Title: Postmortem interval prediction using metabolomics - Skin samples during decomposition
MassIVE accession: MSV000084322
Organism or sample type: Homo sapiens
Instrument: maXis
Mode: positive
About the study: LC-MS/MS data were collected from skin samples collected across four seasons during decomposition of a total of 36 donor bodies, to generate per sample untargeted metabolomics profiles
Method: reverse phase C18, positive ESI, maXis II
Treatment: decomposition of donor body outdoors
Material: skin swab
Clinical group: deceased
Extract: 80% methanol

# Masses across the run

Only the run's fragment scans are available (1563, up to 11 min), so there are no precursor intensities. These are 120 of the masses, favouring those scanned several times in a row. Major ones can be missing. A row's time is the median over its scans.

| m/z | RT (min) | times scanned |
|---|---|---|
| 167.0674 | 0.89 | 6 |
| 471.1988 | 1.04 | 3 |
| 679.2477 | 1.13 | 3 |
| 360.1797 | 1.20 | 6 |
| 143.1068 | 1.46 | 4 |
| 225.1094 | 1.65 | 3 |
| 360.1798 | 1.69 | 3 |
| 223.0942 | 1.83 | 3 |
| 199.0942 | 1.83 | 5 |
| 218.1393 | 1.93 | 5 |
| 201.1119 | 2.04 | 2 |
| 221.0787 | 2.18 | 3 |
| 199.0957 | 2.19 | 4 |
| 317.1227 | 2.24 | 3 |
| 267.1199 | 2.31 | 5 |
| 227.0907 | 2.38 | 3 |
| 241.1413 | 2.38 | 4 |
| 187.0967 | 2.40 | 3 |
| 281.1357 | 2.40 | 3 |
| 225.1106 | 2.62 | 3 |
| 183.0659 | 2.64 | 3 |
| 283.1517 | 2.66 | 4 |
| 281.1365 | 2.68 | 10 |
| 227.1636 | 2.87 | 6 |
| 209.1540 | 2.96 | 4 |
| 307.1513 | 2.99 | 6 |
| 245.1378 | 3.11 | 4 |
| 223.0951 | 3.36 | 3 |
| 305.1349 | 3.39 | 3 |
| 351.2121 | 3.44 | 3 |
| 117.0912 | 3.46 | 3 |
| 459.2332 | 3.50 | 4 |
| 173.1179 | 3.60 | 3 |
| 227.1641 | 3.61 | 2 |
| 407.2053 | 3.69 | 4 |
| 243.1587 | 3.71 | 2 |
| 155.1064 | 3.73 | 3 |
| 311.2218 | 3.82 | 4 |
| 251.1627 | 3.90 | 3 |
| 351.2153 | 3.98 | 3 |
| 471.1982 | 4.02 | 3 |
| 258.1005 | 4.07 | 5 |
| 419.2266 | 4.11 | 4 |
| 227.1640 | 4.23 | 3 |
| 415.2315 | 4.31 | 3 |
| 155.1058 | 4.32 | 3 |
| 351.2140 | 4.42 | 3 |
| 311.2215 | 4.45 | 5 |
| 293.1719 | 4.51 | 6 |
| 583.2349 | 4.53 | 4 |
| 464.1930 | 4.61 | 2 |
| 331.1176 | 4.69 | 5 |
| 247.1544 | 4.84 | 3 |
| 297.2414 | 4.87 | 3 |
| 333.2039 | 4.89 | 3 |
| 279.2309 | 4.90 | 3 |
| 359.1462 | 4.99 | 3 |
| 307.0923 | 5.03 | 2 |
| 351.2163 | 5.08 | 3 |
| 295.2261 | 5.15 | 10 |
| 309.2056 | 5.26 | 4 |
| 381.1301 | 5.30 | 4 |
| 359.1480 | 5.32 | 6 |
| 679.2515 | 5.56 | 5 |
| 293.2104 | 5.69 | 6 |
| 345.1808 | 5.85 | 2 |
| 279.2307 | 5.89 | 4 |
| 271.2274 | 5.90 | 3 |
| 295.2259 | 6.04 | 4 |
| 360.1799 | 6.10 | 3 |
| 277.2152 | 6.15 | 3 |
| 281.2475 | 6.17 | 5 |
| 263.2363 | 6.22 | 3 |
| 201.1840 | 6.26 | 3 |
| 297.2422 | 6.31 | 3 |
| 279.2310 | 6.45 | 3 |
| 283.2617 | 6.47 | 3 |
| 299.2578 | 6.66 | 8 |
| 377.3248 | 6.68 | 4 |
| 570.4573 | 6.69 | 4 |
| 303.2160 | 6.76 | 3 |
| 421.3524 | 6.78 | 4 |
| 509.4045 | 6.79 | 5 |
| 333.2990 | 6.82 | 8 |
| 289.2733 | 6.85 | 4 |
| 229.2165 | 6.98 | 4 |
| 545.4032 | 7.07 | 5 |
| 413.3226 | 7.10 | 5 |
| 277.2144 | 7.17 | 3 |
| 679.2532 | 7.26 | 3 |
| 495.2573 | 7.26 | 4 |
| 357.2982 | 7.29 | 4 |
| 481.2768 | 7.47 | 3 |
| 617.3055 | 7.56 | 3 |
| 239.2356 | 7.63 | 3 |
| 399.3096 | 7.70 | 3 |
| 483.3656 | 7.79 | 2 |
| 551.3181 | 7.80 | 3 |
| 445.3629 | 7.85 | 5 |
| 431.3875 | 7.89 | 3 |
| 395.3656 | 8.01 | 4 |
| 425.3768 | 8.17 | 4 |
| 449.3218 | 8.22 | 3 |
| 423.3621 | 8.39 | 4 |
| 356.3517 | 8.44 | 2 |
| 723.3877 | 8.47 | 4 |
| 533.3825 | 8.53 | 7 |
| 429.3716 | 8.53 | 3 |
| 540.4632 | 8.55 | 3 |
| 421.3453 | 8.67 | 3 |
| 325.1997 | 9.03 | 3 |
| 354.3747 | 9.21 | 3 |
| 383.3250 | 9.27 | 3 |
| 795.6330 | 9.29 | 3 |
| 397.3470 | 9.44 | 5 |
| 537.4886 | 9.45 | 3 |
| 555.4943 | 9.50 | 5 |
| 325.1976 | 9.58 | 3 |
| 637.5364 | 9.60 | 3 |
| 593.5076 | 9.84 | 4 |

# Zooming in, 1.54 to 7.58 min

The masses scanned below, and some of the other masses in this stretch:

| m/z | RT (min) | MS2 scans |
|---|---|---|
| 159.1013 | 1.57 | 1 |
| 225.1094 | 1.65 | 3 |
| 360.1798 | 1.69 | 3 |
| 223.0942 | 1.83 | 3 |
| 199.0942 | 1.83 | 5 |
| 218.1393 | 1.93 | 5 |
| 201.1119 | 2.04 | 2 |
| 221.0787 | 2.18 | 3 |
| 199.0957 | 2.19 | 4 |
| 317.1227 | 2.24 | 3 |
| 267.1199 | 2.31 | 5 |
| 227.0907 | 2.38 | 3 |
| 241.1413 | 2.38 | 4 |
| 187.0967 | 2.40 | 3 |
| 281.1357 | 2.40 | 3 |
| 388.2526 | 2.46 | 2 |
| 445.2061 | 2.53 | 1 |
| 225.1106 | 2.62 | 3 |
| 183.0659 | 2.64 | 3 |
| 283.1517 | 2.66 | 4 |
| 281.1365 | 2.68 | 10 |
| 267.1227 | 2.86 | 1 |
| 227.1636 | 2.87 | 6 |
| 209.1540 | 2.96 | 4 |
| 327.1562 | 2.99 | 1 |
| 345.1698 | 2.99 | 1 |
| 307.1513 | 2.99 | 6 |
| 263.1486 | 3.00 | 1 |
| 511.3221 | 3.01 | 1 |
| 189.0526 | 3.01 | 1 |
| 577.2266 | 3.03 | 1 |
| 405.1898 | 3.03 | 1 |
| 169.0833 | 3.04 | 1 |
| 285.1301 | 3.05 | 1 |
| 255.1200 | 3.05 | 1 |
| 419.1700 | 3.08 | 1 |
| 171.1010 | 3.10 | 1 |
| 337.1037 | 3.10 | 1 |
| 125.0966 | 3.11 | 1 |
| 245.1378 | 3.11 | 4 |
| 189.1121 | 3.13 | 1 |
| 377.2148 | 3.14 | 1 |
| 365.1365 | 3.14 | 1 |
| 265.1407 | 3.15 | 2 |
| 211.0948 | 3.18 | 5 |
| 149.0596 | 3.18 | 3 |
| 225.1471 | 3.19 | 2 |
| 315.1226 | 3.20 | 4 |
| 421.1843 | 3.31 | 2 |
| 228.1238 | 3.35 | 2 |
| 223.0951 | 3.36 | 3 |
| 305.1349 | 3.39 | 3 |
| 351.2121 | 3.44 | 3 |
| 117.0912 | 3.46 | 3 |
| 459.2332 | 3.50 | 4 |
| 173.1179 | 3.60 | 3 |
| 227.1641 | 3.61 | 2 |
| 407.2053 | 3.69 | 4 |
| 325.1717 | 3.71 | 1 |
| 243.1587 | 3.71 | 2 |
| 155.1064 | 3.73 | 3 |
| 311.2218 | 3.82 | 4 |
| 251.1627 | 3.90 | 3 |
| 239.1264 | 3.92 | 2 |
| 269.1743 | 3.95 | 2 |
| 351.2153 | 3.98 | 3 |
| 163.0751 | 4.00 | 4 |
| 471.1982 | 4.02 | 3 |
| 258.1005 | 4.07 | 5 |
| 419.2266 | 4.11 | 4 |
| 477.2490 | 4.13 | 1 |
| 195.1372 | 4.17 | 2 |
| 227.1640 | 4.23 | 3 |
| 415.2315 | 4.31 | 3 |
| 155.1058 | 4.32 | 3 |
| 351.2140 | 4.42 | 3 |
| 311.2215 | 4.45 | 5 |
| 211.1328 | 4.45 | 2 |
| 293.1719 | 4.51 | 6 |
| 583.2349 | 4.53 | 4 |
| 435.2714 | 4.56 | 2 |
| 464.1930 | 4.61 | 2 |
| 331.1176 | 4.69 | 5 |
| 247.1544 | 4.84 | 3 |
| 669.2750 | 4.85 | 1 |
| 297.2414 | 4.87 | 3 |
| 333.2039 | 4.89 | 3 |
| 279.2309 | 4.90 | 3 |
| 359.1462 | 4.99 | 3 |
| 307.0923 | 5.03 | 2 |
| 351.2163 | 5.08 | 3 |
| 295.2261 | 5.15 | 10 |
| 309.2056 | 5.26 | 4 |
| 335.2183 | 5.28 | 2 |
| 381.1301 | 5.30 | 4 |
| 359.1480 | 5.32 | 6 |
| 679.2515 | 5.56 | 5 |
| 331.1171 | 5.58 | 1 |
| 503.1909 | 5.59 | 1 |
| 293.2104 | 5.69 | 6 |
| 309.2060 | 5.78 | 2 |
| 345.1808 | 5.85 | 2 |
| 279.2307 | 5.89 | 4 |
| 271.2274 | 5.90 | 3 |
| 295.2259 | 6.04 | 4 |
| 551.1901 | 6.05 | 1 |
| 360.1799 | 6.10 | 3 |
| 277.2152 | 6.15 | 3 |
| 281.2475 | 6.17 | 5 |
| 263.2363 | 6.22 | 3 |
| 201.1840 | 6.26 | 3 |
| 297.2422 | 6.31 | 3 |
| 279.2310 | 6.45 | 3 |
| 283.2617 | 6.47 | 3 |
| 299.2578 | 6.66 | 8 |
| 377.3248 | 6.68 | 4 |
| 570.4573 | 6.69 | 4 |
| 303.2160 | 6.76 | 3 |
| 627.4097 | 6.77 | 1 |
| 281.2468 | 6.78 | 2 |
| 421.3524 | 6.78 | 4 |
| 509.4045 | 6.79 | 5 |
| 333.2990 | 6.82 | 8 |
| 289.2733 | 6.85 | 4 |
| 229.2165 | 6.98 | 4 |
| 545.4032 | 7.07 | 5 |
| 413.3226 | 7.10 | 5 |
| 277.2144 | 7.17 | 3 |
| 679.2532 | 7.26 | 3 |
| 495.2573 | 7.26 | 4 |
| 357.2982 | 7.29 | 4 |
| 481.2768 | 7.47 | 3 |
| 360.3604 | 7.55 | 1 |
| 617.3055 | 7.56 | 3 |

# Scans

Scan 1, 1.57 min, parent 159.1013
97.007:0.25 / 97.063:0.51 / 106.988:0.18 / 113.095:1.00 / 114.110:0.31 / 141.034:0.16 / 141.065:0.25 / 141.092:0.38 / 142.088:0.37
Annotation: Likely formula C8H14O3 ([M+H]+, ion C8H15O3+).
Peak assignments:
97.063 C6H9O+ loss of C2H6O2
113.095 C7H13O+ loss of CH2O2
141.092 C8H13O2+ loss of H2O
Ranked candidates for C8H14O3 [M+H]+:
Isobutyric anhydride, CC(C)C(=O)OC(=O)C(C)C: 0.13
something else: 0.87

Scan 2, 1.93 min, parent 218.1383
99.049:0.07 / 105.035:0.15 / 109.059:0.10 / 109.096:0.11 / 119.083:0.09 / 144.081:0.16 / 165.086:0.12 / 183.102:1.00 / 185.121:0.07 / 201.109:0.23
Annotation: The ion is C10H20NO4+.
Peak assignments:
105.035 C7H5O+
183.102 C10H15O3+ loss of H2O + NH3

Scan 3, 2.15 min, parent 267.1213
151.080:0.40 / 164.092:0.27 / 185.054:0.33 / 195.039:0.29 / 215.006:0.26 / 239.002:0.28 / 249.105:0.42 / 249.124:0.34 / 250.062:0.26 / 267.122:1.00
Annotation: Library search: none. Formula: undetermined.

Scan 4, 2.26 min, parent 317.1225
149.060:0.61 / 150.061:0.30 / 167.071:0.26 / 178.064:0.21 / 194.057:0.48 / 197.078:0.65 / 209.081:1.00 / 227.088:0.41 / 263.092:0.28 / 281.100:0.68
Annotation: The ion is C14H21O8+. May be an in-source fragment.
Peak assignments:
149.060 C9H9O2+
167.071 C9H11O3+
209.081 C11H13O4+
263.092 C14H15O5+ loss of 3 H2O
281.100 C14H17O6+ loss of 2 H2O

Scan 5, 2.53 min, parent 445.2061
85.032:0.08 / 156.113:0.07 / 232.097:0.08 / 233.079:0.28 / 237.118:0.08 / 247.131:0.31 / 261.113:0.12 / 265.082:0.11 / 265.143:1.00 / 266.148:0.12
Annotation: The ion is C21H33O10+.
Peak assignments:
233.079 C13H13O4+
247.131 C15H19O3+
265.143 C15H21O4+
Ranked candidates for C21H32O10 [M+H]+:
dihydrophaseic acid 4-O-glucoside, CC(C=CC1(O)C2(C)COC1(C)CC(OC1OC(CO)C(O)C(O)C1O)C2)=CC(=O)O: 0.10
something else: 0.90

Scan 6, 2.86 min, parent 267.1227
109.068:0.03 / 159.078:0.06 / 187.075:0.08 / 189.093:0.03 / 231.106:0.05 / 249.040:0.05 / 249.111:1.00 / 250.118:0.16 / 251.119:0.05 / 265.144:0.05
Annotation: Likely formula C14H18O5 ([M+H]+, ion C14H19O5+).
Peak assignments:
187.075 C12H11O2+
249.111 C14H17O4+ loss of H2O

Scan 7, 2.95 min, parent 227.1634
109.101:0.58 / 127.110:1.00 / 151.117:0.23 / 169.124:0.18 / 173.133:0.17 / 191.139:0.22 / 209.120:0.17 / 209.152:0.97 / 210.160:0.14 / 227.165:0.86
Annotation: Likely formula C13H22O3 ([M+H]+, ion C13H23O3+).
Peak assignments:
109.101 C8H13+
127.110 C8H15O+
169.124 C10H17O2+ loss of C3H6O
173.133 C13H17+ loss of 3 H2O
209.152 C13H21O2+ loss of H2O
227.165 C13H23O3+ precursor
Ranked candidates for C13H22O3 [M+H]+:
6,6-dimethyl-2,5,10-undecanetrione, CC(=O)CCCC(C)(C)C(=O)CCC(C)=O: 0.24
something else: 0.76

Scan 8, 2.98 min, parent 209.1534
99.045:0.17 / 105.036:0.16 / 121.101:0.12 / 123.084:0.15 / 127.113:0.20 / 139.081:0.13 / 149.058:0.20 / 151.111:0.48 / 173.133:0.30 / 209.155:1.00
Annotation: Tentative composition C13H21O2+.

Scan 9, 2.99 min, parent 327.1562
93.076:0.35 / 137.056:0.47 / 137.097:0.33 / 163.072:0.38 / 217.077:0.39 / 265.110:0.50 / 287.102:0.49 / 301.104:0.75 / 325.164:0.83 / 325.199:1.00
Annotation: Tentative composition C20H23O4+. A better scan would help confirm this. Some main peaks are unassigned, so the spectrum may be mixed.

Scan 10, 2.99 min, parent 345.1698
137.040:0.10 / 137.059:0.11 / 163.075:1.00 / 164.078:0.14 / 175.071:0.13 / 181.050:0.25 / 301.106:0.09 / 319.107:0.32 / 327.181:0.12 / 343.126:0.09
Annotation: Likely formula C20H24O5 ([M+H]+, ion C20H25O5+).
Peak assignments:
137.059 C8H9O2+
163.075 C10H11O2+
181.050 C9H9O4+
301.106 C17H17O5+ loss of C3H8

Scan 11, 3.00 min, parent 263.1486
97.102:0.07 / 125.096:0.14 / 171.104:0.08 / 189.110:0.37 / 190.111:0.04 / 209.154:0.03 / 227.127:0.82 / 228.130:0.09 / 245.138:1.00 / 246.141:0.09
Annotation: A weak lead: MG 9:1;O2, C12H22O6, [M+H]+.
Peak assignments:
97.102 C7H13+
125.096 C8H13O+
189.110 C9H17O4+ loss of C3H6O2
227.127 C12H19O4+ loss of 2 H2O
245.138 C12H21O5+ loss of H2O

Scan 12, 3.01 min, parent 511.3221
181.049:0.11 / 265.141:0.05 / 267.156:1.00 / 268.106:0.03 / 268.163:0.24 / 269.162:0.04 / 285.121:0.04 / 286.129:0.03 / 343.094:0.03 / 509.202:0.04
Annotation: The ion is C26H48NaO8+.
Peak assignments:
181.049 C9H9O4+
267.156 C13H24NaO4+

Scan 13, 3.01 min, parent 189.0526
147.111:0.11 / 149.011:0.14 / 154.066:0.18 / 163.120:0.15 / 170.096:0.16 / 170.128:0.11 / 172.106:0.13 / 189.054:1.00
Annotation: Tentative composition C9H10NaO3+. This ion alone may not settle the call.

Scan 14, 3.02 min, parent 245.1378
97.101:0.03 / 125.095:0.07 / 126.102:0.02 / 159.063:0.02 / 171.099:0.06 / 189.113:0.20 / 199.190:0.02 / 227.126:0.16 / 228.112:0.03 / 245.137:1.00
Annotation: The ion is C12H21O5+. A better scan would help confirm this.
Peak assignments:
97.101 C7H13+
125.095 C8H13O+
189.113 C9H17O4+ loss of C3H4O
227.126 C12H19O4+ loss of H2O
245.137 C12H21O5+ precursor

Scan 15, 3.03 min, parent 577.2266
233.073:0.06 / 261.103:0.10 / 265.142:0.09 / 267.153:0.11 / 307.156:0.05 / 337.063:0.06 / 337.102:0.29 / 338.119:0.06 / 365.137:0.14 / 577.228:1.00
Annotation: Likely formula C27H38O12 ([M+Na]+, ion C27H38NaO12+). This ion alone may not settle the call.
Peak assignments:
307.156 C17H23O5+
337.102 C18H18NaO5+
365.137 C20H22NaO5+

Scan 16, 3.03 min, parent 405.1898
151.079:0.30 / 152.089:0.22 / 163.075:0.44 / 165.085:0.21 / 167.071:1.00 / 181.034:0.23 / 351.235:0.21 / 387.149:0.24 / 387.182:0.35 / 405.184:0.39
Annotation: The ion is C22H29O7+. A better scan would help confirm this.

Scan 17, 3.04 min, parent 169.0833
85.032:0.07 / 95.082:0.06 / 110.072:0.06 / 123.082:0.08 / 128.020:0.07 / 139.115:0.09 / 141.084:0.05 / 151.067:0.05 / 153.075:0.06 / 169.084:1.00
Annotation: Tentative composition C7H14NaO3+. A better scan would help confirm this.

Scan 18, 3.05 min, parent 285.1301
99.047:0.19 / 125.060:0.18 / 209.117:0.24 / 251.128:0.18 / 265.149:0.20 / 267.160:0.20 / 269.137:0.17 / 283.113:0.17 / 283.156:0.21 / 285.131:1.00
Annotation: Appears at about the same time as scan 11, and the two masses fit one molecule, C12H22O6, as [M+H]+ there and [M+Na]+ here. So this ion is probably C12H22NaO6+.

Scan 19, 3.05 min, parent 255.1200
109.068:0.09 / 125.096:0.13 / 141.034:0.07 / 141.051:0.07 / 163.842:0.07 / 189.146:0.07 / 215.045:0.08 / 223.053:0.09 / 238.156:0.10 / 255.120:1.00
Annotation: The ion is C11H20NaO5+. This ion alone may not settle the call.

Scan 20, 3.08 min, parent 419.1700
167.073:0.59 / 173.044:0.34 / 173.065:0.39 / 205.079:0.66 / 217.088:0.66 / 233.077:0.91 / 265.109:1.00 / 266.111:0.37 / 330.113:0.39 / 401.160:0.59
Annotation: [M+H]+ of C22H26O8; best candidate, uncertain: syringaresinol, COc1cc(C2OCC3C(c4cc(OC)c(O)c(OC)c4)OCC23)cc(OC)c1O.
Peak assignments:
173.044 C7H9O5+
217.088 C13H13O3+
265.109 C14H17O5+
401.160 C22H25O7+ loss of H2O
Ranked candidates for C22H26O8 [M+H]+:
syringaresinol, COc1cc(C2OCC3C(c4cc(OC)c(O)c(OC)c4)OCC23)cc(OC)c1O: 0.62
something else: 0.38

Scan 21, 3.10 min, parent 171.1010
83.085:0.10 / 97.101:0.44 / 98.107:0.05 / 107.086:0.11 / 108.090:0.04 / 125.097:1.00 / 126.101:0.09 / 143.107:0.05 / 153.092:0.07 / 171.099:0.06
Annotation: The ion is C9H15O3+.
Peak assignments:
83.085 C6H11+ loss of C3H4O3
97.101 C7H13+ loss of C2H2O3
107.086 C8H11+ loss of CH2O2 + H2O
125.097 C8H13O+ loss of CH2O2
143.107 C8H15O2+ loss of CO
153.092 C9H13O2+ loss of H2O

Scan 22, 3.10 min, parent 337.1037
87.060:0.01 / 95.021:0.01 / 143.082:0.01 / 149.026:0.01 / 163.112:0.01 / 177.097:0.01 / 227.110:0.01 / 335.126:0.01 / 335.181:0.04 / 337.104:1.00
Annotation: Tentative composition C18H18NaO5+. A better scan would help confirm this.

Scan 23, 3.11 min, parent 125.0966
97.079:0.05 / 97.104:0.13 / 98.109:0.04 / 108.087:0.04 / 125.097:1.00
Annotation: Tentative composition C8H13O+. A better scan would help confirm this.

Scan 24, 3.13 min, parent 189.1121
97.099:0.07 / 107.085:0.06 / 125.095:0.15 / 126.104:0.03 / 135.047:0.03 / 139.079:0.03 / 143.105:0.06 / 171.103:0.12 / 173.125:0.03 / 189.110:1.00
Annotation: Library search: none. Formula: undetermined. Precursor loses H2O to 171.103, CH2O2 + H2O to 125.095.

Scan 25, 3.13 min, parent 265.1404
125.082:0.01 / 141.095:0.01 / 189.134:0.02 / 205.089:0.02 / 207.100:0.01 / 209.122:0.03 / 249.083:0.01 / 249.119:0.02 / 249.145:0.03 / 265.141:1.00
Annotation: Tentative composition C15H21O4+. A better scan would help confirm this.

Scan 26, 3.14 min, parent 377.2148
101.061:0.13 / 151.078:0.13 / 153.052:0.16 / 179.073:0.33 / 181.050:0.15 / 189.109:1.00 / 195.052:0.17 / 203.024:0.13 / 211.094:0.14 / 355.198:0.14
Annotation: The ion is C18H33O8+. A better scan would help confirm this. Some main peaks are unassigned, so the spectrum may be mixed.

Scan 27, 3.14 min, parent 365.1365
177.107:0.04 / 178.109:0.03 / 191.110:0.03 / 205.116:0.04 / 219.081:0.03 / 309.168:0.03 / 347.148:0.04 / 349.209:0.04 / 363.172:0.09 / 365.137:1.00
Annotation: The ion is C20H22NaO5+. This ion alone may not settle the call.

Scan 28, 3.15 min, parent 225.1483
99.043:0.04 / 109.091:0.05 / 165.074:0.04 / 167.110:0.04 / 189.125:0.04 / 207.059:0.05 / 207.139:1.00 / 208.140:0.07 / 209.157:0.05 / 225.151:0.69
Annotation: Likely formula C13H20O3 ([M+H]+, ion C13H21O3+).
Peak assignments:
99.043 C5H7O2+
207.139 C13H19O2+ loss of H2O
225.151 C13H21O3+ precursor
Ranked candidates for C13H20O3 [M+H]+:
CC12CCC3(OCCO3)C1(C)CCCC2=O: 0.08
C=CCC1CCC2(C)C(=O)CCC2(OC)O1: 0.06
11-methyl-1,4-dioxadispiro[4.0.56.35]tetradecan-7-one, CC1CCCC(=O)C12CCCC21OCCO1: 0.05
CC(O)C1C=C2C(C)(C)CC(=O)CC2(C)O1: 0.03
something else: 0.78

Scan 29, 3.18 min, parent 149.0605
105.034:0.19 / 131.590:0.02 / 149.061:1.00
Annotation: The ion is C9H9O2+. A better scan would help confirm this.
Peak assignments:
105.034 C7H5O+ loss of C2H4O
149.061 C9H9O2+ precursor
Ranked candidates:
Cinnamic acid, O=C(O)C=Cc1ccccc1 as [M+H]+: 0.19
Vinyl benzoate, C=COC(=O)c1ccccc1 as [M+H]+: 0.07
2-Hydroxyethyl benzoate, O=C(OCCO)c1ccccc1 as [M+H-H2O]+: 0.04
2-phenyl-1,3-dioxolan-2-ol, OC1(c2ccccc2)OCCO1 as [M+H-H2O]+: 0.03
something else: 0.67

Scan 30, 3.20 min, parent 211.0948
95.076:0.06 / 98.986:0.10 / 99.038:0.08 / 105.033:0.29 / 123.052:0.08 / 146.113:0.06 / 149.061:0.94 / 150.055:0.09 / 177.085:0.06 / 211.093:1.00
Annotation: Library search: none. Formula candidates: C11H15O4+ 0.72. Top candidate: [M+H]+ of C11H14O4. Under C11H15O4+: assigned ions: 149.061 C9H9O2+, 105.033 C7H5O+.

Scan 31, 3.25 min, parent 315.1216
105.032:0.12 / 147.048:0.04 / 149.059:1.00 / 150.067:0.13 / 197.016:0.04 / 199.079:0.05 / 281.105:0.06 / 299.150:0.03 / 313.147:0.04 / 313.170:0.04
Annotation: Likely formula C18H18O5 ([M+H]+, ion C18H19O5+). A better scan would help confirm this.
Peak assignments:
105.032 C7H5O+
149.059 C9H9O2+

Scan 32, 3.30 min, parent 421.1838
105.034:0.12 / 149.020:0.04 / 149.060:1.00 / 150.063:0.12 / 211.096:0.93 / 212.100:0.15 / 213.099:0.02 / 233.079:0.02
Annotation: The ion is C22H29O8+. Likely class: Benzene and substituted derivatives.
Peak assignments:
105.034 C7H5O+
149.060 C9H9O2+
211.096 C11H15O4+

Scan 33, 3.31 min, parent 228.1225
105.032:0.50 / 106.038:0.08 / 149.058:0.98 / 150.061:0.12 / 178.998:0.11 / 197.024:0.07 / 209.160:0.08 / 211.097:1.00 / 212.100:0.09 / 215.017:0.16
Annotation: Likely 2-(2-Hydroxyethoxy)ethyl benzoate, O=C(OCCOCCO)c1ccccc1 (C11H14O4, [M+NH4]+). A better scan would help confirm this.
Peak assignments:
105.032 C7H5O+ benzoyl
211.097 C11H15O4+ loss of NH3
Ranked candidates for C11H14O4 [M+NH4]+:
2-(2-Hydroxyethoxy)ethyl benzoate, O=C(OCCOCCO)c1ccccc1: 0.71
something else: 0.29

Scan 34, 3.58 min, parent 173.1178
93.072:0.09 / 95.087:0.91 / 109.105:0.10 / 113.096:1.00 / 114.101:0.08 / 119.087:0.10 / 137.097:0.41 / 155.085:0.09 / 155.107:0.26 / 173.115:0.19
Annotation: Likely formula C9H16O3 ([M+H]+, ion C9H17O3+).
Peak assignments:
95.087 C7H11+ loss of C2H6O3
113.096 C7H13O+ loss of C2H4O2
119.087 C9H11+ loss of 3 H2O
137.097 C9H13O+ loss of 2 H2O
155.107 C9H15O2+ loss of H2O
173.115 C9H17O3+ precursor

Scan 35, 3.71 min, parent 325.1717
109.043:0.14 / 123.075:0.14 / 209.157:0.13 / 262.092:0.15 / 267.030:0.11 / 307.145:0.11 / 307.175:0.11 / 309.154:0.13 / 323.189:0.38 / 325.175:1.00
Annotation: Tentative composition C20H22FN2O+.

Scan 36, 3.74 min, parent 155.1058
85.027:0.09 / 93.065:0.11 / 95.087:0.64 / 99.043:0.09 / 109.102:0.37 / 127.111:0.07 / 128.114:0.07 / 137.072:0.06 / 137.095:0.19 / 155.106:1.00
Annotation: Likely formula C9H14O2 ([M+H]+, ion C9H15O2+).
Peak assignments:
85.027 C4H5O2+ loss of C5H10
95.087 C7H11+ loss of C2H4O2
99.043 C5H7O2+ loss of C4H8
109.102 C8H13+ loss of CH2O2
127.111 C8H15O+ loss of CO
137.095 C9H13O+ loss of H2O
155.106 C9H15O2+ precursor
Ranked candidates for C9H14O2 [M+H]+:
Octahydrocoumarin, trans-(-)-, O=C1CCC2CCCCC2O1: 0.33
5-pent-1-enyloxolan-2-one, CCCC=CC1CCC(=O)O1: 0.18
5-(3-methylbut-1-enyl)oxolan-2-one, CC(C)C=CC1CCC(=O)O1: 0.05
5-(2,2-dimethylcyclopropyl)oxolan-2-one, CC1(C)CC1C1CCC(=O)O1: 0.03
something else: 0.41

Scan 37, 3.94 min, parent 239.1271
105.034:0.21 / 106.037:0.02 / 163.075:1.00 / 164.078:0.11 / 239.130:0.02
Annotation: Likely formula C13H18O4 ([M+H]+, ion C13H19O4+).
Peak assignments:
105.034 C7H5O+
163.075 C10H11O2+ loss of C3H8O2
239.130 C13H19O4+ precursor

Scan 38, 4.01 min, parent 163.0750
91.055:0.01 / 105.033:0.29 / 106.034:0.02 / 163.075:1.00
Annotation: The ion is C10H11O2+.
Peak assignments:
105.033 C7H5O+ loss of C3H6O
163.075 C10H11O2+ precursor
Ranked candidates:
Allyl benzoate, C=CCOC(=O)c1ccccc1 as [M+H]+: 0.38
Benzoylacetone, CC(=O)CC(=O)c1ccccc1 as [M+H]+: 0.11
3-hydroxypropyl benzoate, O=C(OCCCO)c1ccccc1 as [M+H-H2O]+: 0.06
something else: 0.45

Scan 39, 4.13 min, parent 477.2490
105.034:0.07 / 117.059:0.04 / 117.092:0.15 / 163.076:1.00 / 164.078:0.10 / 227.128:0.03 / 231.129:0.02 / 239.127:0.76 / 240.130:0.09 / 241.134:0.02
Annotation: The ion is C26H37O8+. Likely class: Benzene and substituted derivatives.
Peak assignments:
105.034 C7H5O+
117.092 C6H13O2+
163.076 C10H11O2+
239.127 C13H19O4+

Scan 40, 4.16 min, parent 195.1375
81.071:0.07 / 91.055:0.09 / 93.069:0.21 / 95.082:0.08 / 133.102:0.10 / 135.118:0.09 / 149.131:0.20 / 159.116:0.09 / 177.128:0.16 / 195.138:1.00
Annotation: The ion is C12H19O2+.
Peak assignments:
81.071 C6H9+
91.055 C7H7+
93.069 C7H9+
133.102 C10H13+ loss of C2H6O2
135.118 C10H15+ loss of C2H4O2
149.131 C11H17+ loss of CH2O2
159.116 C12H15+ loss of 2 H2O
177.128 C12H17O+ loss of H2O
195.138 C12H19O2+ precursor

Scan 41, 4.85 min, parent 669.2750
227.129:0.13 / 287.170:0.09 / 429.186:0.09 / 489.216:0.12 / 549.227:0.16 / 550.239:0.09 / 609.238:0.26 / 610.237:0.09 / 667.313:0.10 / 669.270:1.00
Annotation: Ion C36H40F3N2O7+; neutral C36H39F3N2O7, RDBE 17; structure open.
Peak assignments:
489.216 C30H28F3N2O+
609.238 C33H35F2N2O7+ loss of C3H5F
610.237 C34H35F3NO6+ loss of C2H5NO

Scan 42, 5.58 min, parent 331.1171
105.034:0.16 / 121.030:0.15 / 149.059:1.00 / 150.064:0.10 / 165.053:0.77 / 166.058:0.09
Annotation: Likely formula C18H18O6 ([M+H]+, ion C18H19O6+).
Peak assignments:
105.034 C7H5O+
121.030 C7H5O2+
149.059 C9H9O2+
165.053 C9H9O3+
Ranked candidates for C18H18O6 [M+H]+:
O=C(OCCOCCOC(=O)c1ccc(O)cc1)c1ccccc1 (in silico): 0.15
O=C(OCCOCCOC(=O)c1ccccc1O)c1ccccc1 (in silico): 0.03
something else: 0.82

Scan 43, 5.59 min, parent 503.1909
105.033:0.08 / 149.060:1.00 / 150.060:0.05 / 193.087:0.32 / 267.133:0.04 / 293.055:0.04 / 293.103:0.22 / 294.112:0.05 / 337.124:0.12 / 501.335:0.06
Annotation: Likely formula C26H30O10 ([M+H]+, ion C26H31O10+).
Peak assignments:
105.033 C7H5O+
149.060 C9H9O2+
193.087 C11H13O3+
293.103 C15H17O6+
337.124 C24H17O2+
Ranked candidates for C26H30O10 [M+H]+:
O=C(CCC(=O)OCCOCCOC(=O)c1ccccc1)OCCOCCOC(=O)c1ccccc1 (in silico): 0.22
something else: 0.78

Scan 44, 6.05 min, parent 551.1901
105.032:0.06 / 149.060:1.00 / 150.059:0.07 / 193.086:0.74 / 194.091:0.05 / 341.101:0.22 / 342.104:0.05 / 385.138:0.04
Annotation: Likely formula C30H30O10 ([M+H]+, ion C30H31O10+). Likely class: Benzene and substituted derivatives.
Peak assignments:
149.060 C9H9O2+
193.086 C11H13O3+
341.101 C19H17O6+
Ranked candidates for C30H30O10 [M+H]+:
O=C(OCCOCCOC(=O)c1ccccc1C(=O)OCCOCCOC(=O)c1ccccc1)c1ccccc1 (in silico): 0.22
something else: 0.78

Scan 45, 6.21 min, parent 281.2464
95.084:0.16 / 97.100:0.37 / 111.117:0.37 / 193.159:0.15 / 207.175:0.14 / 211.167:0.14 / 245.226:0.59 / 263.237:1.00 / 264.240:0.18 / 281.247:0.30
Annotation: The ion is C18H33O2+.
Peak assignments:
95.084 C7H11+
97.100 C7H13+
111.117 C8H15+
193.159 C13H21O+ loss of C5H12O
207.175 C14H23O+ loss of C4H10O
245.226 C18H29+ loss of 2 H2O
263.237 C18H31O+ loss of H2O
281.247 C18H33O2+ precursor

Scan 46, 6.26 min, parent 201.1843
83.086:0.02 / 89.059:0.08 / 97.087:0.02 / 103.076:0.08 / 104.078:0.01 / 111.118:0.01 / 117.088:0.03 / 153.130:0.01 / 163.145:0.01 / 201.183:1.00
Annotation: The ion is C12H25O2+.
Peak assignments:
83.086 C6H11+
103.076 C5H11O2+ loss of C7H14
111.118 C8H15+ loss of C4H10O2
201.183 C12H25O2+ precursor
Ranked candidates for C12H24O2 [M+H]+:
Dodecanoic acid, CCCCCCCCCCCC(=O)O: 0.24
Decyl acetate, CCCCCCCCCCOC(C)=O: 0.19
Methyl undecanoate, CCCCCCCCCCC(=O)OC: 0.13
something else: 0.44

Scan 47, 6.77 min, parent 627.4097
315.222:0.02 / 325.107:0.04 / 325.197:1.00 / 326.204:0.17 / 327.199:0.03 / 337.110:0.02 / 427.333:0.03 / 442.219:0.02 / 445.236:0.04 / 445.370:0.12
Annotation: Likely formula C16H30O5 ([2M+Na]+, ion C32H60NaO10+). This ion alone may not settle the call.

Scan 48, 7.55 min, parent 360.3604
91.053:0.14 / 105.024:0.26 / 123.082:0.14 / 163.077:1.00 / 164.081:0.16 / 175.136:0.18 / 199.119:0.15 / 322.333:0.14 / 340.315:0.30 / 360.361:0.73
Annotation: Tentative composition C25H46N+. A better scan would help confirm this. Some main peaks are unassigned, so the spectrum may be mixed.

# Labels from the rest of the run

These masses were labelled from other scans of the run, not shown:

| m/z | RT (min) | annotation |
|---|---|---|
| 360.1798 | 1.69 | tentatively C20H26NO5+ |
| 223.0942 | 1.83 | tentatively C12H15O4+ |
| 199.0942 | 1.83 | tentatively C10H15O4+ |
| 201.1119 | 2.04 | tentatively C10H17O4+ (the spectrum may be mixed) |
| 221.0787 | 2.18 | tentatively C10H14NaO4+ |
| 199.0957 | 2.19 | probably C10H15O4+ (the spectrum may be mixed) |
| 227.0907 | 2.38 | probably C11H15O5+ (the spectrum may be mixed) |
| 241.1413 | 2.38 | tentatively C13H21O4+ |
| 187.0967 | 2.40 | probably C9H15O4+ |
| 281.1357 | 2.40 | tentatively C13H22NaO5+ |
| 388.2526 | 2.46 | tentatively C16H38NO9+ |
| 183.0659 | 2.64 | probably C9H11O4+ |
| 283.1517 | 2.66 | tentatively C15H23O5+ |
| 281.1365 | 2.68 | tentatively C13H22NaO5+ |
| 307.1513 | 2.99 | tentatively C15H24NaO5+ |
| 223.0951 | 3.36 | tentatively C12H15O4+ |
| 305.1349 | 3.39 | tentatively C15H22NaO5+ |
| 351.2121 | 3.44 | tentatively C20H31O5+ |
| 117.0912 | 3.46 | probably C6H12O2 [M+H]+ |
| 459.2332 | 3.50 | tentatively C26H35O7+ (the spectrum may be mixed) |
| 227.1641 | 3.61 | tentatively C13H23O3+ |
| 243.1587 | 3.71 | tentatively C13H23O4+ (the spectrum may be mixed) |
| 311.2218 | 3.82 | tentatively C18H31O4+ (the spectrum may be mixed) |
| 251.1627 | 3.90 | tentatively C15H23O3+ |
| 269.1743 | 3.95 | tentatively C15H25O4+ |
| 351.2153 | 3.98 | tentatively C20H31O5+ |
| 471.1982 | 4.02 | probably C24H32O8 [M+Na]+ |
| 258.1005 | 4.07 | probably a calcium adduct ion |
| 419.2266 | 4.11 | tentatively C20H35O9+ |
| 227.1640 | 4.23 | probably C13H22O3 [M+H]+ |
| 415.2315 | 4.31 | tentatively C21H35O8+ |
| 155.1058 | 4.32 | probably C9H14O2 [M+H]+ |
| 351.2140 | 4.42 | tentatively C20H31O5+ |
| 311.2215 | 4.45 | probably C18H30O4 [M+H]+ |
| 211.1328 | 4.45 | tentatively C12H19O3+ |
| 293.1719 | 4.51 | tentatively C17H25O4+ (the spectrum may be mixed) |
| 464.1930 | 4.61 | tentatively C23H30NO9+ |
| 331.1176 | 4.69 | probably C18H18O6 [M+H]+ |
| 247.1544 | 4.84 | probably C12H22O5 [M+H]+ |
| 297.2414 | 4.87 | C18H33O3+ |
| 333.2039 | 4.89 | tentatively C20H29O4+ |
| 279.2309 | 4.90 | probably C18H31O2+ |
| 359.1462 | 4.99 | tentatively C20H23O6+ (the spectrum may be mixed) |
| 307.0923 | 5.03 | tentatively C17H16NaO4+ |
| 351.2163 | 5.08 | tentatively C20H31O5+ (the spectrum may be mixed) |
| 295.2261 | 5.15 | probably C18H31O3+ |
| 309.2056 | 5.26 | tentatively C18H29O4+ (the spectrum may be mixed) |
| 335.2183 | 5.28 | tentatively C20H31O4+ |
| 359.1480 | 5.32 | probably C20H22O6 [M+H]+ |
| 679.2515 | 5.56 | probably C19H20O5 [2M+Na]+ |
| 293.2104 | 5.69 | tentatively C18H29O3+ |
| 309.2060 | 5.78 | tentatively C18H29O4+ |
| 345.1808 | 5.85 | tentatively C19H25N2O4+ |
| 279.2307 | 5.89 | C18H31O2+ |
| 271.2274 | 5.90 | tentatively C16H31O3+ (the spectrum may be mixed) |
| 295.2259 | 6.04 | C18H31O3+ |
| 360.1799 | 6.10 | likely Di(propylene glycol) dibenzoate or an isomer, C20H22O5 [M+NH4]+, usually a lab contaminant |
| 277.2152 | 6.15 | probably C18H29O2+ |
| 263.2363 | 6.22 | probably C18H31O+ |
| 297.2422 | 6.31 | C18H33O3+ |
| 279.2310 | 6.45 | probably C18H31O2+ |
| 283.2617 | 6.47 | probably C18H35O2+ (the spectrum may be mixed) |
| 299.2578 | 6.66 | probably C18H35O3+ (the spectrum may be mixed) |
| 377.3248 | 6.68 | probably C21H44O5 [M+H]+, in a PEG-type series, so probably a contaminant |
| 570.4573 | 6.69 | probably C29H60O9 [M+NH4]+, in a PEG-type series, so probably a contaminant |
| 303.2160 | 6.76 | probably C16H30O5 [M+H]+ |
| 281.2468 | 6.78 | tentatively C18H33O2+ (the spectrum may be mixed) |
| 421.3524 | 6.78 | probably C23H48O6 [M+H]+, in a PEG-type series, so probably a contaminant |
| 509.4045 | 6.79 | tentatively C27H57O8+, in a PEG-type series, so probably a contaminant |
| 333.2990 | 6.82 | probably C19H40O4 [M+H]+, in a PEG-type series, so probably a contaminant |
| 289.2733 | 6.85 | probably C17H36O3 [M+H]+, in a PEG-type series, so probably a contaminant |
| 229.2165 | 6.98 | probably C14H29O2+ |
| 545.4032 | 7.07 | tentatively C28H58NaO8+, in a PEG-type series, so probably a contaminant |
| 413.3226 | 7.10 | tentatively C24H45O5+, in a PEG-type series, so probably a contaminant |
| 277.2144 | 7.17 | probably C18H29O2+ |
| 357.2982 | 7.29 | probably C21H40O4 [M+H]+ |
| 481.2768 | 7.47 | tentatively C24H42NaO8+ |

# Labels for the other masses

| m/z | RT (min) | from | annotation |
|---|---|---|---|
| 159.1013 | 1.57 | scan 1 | probably C8H14O3 [M+H]+ |
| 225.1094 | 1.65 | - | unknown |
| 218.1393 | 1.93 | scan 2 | C10H20NO4+ |
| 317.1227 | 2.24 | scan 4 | C14H21O8+ |
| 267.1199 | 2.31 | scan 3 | unknown |
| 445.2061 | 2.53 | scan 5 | C21H33O10+ |
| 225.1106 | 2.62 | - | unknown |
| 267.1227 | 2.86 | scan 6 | probably C14H18O5 [M+H]+ |
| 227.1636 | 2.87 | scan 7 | probably C13H22O3 [M+H]+ |
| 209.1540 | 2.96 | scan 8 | tentatively C13H21O2+ |
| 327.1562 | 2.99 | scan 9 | tentatively C20H23O4+ (the spectrum may be mixed) |
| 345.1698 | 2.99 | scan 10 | probably C20H24O5 [M+H]+ |
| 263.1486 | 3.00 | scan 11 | tentatively MG 9:1;O2, C12H22O6 [M+H]+ |
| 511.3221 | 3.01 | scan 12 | C26H48NaO8+ |
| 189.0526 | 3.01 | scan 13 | tentatively C9H10NaO3+ |
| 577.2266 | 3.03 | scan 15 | probably C27H38O12 [M+Na]+ |
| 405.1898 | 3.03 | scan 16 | probably C22H29O7+ |
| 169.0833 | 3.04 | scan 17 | tentatively C7H14NaO3+ |
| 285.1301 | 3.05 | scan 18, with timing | probably [M+Na]+ of the molecule that gives 263.1486 (tentatively MG 9:1;O2) |
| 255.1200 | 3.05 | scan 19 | probably C11H20NaO5+ |
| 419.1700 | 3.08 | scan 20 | tentatively syringaresinol, C22H26O8 [M+H]+ |
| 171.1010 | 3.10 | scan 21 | C9H15O3+ |
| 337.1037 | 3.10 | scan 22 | tentatively C18H18NaO5+ |
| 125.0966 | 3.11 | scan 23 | tentatively C8H13O+ |
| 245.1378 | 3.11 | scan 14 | probably C12H21O5+ |
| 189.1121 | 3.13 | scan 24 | unknown |
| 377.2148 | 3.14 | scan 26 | probably C18H33O8+ (the spectrum may be mixed) |
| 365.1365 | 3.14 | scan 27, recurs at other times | probably C20H22NaO5+ (perhaps background, or a peak's tail) |
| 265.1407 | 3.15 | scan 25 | tentatively C15H21O4+ |
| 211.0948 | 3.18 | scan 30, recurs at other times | unknown (perhaps background, or a peak's tail) |
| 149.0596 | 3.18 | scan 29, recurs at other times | probably C9H9O2+ (perhaps background, or a peak's tail) |
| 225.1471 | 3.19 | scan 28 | probably C13H20O3 [M+H]+ |
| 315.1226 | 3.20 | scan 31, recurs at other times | probably C18H18O5 [M+H]+ (perhaps background, or a peak's tail) |
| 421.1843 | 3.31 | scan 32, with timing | probably [2M+H]+ of the molecule that gives 228.1238 (likely 2-(2-Hydroxyethoxy)ethyl benzoate), usually a lab contaminant |
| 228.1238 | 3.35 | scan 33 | likely 2-(2-Hydroxyethoxy)ethyl benzoate, C11H14O4 [M+NH4]+, usually a lab contaminant |
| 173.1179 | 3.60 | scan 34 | probably C9H16O3 [M+H]+ |
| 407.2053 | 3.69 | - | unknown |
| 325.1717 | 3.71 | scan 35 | tentatively C20H22FN2O+ |
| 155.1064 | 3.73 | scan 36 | probably C9H14O2 [M+H]+ |
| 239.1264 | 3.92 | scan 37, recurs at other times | probably C13H18O4 [M+H]+ (perhaps background, or a peak's tail) |
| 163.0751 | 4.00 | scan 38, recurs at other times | C10H11O2+ (perhaps background, or a peak's tail) |
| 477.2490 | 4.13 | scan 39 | C26H37O8+ |
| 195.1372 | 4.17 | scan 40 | C12H19O2+ |
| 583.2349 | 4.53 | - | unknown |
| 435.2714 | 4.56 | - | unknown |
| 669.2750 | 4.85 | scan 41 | C36H40F3N2O7+ |
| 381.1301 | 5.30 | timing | probably [M+Na]+ of the molecule that gives 359.1480 (C20H22O6) |
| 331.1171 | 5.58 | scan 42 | probably C18H18O6 [M+H]+ |
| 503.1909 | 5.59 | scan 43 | probably C26H30O10 [M+H]+ |
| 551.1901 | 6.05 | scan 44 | probably C30H30O10 [M+H]+ |
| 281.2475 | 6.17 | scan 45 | C18H33O2+ |
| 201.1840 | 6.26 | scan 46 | C12H25O2+ |
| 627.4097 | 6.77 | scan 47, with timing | probably [2M+Na]+ of the molecule that gives 303.2160 (C16H30O5) |
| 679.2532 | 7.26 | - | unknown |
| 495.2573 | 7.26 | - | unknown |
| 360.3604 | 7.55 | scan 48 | tentatively C25H46N+ (the spectrum may be mixed) |
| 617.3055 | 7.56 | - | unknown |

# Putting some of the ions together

- At 3.00 min, 2 masses probably come from one molecule, tentatively MG 9:1;O2 (C12H22O6): 263.1486 [M+H]+ and 285.1301 [M+Na]+.
- At 3.35 min, 2 masses probably come from one molecule, likely 2-(2-Hydroxyethoxy)ethyl benzoate (C11H14O4), usually a lab contaminant: 228.1238 [M+NH4]+ and 421.1843 [2M+H]+.
- At 5.32 min, 2 masses probably come from one molecule, C20H22O6: 359.1480 [M+H]+ and 381.1301 [M+Na]+.
- At 6.76 min, 2 masses probably come from one molecule, C16H30O5: 303.2160 [M+H]+ and 627.4097 [2M+Na]+.